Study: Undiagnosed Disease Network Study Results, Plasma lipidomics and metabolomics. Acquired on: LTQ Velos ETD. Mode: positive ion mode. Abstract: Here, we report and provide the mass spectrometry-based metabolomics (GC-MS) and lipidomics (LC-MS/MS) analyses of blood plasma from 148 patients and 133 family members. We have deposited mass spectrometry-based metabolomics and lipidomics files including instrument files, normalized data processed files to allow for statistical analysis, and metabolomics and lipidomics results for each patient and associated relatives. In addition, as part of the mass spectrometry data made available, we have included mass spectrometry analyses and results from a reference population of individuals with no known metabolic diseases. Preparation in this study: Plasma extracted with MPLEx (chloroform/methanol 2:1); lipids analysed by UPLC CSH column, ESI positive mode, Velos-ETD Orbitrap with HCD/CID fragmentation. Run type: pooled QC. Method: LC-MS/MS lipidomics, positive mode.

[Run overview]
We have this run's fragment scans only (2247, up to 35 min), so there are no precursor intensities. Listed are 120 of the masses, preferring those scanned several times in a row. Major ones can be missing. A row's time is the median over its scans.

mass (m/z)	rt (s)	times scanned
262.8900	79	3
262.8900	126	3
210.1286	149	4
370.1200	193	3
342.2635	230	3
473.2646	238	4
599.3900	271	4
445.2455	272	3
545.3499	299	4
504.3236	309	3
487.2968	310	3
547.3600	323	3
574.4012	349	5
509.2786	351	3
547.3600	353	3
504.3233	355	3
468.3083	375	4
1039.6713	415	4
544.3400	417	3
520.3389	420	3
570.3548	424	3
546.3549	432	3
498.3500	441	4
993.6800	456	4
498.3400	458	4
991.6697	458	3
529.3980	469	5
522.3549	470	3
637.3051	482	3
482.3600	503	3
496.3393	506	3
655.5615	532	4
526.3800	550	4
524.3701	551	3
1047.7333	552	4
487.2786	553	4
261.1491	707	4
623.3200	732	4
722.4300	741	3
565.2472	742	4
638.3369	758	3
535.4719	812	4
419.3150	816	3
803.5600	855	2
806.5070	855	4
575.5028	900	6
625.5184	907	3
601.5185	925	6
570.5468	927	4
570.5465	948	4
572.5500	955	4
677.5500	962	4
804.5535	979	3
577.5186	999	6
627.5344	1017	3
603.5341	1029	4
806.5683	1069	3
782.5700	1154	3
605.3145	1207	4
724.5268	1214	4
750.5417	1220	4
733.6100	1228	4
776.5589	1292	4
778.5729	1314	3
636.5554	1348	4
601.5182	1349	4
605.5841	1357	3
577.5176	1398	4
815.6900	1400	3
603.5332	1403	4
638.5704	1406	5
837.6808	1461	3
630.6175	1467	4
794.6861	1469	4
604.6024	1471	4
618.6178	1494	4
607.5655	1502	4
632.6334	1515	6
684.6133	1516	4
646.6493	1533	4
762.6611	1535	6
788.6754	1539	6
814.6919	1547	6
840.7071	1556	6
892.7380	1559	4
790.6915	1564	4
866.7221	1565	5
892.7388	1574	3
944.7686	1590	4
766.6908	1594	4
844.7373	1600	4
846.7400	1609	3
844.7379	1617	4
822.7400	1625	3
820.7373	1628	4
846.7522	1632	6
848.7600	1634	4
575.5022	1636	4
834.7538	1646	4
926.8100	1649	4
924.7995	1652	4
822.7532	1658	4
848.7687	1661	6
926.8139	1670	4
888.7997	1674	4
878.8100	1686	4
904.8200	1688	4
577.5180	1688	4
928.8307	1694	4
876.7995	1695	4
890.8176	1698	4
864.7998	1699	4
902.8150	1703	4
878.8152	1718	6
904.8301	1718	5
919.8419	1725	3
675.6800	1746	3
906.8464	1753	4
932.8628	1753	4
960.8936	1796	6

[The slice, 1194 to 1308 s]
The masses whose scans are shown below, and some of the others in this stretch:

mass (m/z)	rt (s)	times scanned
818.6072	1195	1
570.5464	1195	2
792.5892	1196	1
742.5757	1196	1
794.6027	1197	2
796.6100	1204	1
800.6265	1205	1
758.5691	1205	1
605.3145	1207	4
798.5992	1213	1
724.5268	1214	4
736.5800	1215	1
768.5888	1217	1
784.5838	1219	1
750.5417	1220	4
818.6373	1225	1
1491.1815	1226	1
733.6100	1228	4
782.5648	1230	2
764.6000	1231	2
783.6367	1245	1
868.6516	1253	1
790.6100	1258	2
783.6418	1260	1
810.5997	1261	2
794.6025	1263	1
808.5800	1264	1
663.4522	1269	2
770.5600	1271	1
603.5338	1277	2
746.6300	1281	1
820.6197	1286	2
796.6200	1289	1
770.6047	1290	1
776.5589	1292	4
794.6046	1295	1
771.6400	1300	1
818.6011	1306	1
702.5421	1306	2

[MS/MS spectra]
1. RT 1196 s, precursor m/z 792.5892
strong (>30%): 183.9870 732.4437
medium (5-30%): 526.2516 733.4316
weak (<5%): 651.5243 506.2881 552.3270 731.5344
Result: Ion formula probably C46H83NO7P+. This scan alone may not settle the call.

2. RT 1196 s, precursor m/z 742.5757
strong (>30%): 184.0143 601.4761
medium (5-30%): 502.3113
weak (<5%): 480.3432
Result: Ion formula probably C42H81NO7P+. This scan alone may not settle the call.

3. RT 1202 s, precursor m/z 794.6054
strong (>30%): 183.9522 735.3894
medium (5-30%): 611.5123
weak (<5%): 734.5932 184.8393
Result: Ion formula probably C46H85NO7P+. Some main peaks are unassigned, so the spectrum may be mixed.

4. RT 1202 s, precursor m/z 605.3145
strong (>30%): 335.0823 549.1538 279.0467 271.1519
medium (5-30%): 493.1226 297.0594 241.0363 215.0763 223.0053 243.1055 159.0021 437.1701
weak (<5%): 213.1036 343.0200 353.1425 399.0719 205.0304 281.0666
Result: Composition C33H51O6P2+; not identified further. This scan alone may not settle the call.

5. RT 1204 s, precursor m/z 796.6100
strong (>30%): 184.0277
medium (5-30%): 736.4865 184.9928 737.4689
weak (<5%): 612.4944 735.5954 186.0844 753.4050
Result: A weak lead: PC 38:3, C46H86NO8P, [M+H-H2O]+. What was isolated is the M+2 isotope of that ion.

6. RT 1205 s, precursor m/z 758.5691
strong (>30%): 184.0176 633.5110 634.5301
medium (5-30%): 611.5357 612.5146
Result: Ion formula probably C42H81NO8P+.

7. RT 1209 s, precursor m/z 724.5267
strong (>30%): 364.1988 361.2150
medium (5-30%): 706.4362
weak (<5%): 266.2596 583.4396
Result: Ion formula probably C41H75NO7P+. This scan alone may not settle the call.

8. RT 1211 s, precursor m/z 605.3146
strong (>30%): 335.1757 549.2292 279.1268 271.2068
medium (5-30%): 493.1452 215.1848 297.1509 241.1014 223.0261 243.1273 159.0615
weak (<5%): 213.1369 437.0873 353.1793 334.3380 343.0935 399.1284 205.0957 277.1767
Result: [M+H]+ of C33H50O6P2, probably Bis (2,4-di-tert-butylphenyl) pentaerythritol diphosphite, CC(C)(C)c1ccc(OP2OCC3(CO2)COP(Oc2ccc(C(C)(C)C)cc2C(C)(C)C)OC3)c(C(C)(C)C)c1. Class: Benzene and substituted derivatives. This scan alone may not settle the call.
Chance of each structure for C33H50O6P2 [M+H]+: Bis (2,4-di-tert-butylphenyl) pentaerythritol diphosphite, CC(C)(C)c1ccc(OP2OCC3(CO2)COP(Oc2ccc(C(C)(C)C)cc2C(C)(C)C)OC3)c(C(C)(C)C)c1, p=73%; other, p=27%
Peak formulas, by exact mass: m/z 241.1014 C19H13+; m/z 243.1273 C9H25O3P2+; m/z 271.2068 C19H27O+; m/z 279.1268 C12H25O3P2+; m/z 335.1757 C12H33O6P2+

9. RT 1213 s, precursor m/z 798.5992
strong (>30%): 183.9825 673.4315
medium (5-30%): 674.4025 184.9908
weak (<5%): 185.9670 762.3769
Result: Ion formula probably C45H85NO8P+. This scan alone may not settle the call. Some main peaks are unassigned, so the spectrum may be mixed.

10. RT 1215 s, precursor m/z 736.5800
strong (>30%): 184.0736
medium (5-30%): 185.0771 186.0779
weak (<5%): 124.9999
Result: A weak lead: PC O-32:0;O, C40H82NO8P, [M+H]+.
Peak formulas, by exact mass: m/z 184.0736 C5H15NO4P+

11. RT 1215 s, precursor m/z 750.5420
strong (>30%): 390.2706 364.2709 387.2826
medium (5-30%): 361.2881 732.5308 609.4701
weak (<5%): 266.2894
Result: Composition C43H77NO7P+; not identified further.

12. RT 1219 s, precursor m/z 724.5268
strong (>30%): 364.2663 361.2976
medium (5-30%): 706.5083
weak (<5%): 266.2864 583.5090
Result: Ion formula probably C41H75NO7P+. This scan alone may not settle the call.

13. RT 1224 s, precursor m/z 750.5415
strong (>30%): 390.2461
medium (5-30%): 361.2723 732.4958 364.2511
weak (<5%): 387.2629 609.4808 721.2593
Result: Ion formula probably C43H77NO7P+. Class: Glycerophospholipids.

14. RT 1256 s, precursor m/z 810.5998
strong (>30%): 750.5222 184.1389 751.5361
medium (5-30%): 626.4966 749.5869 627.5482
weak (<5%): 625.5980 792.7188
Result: Ion formula probably C46H85NO8P+.

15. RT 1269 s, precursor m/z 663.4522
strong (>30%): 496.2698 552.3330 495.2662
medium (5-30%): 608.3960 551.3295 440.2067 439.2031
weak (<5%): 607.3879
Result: [M+H]+ of C42H63O4P, probably Tris(2,4-di-tert-butylphenyl)phosphate, CC(C)(C)c1ccc(OP(=O)(Oc2ccc(C(C)(C)C)cc2C(C)(C)C)Oc2ccc(C(C)(C)C)cc2C(C)(C)C)c(C(C)(C)C)c1.

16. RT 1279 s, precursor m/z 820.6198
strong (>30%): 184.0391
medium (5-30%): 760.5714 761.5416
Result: A weak lead: PC O-40:6, C48H87NO7P, [M]+.
Peak formulas, by exact mass: m/z 184.0391 C11H6NO2+

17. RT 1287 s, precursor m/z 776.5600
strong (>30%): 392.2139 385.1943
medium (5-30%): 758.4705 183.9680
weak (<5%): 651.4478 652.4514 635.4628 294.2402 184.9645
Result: Composition C45H79NO7P+; not identified further. Class: Glycerophospholipids. This scan alone may not settle the call.

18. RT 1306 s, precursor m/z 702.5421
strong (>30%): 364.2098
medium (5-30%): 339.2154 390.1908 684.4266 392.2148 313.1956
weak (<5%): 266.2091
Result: Ion formula probably C39H77NO7P+. This scan alone may not settle the call.

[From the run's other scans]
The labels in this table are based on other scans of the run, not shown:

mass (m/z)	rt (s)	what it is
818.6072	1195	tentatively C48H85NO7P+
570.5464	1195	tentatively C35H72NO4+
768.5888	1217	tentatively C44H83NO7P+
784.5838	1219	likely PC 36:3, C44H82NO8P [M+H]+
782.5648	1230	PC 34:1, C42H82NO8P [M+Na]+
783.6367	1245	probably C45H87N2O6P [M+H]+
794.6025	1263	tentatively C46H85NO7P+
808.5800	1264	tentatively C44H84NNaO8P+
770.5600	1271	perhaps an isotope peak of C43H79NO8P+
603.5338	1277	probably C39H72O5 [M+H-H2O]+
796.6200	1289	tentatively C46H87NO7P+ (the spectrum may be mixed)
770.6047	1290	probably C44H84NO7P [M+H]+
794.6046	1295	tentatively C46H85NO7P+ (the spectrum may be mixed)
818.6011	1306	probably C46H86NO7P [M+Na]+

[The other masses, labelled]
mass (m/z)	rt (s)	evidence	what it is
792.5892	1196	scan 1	tentatively C46H83NO7P+
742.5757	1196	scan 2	tentatively C42H81NO7P+
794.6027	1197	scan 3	tentatively C46H85NO7P+ (the spectrum may be mixed)
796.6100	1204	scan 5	perhaps an isotope peak of C46H85NO7P+
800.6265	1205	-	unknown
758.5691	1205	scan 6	tentatively C42H81NO8P+
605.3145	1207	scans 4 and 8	likely Bis (2,4-di-tert-butylphenyl) pentaerythritol diphosphite, C33H50O6P2 [M+H]+, usually a lab contaminant
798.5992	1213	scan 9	tentatively C45H85NO8P+ (the spectrum may be mixed)
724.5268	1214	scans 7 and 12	tentatively C41H75NO7P+
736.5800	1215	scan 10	tentatively PC O-32:0;O, C40H82NO8P [M+H]+
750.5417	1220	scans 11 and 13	probably C43H77NO7P+
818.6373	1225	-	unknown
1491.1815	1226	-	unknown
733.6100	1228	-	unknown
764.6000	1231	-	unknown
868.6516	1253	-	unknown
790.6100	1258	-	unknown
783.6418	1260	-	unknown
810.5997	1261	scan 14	tentatively C46H85NO8P+
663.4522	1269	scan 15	likely Tris(2,4-di-tert-butylphenyl)phosphate, C42H63O4P [M+H]+, usually a lab contaminant
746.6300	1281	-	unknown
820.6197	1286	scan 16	tentatively PC O-40:6, C48H87NO7P [M]+
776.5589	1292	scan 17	probably C45H79NO7P+
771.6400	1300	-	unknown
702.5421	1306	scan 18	tentatively C39H77NO7P+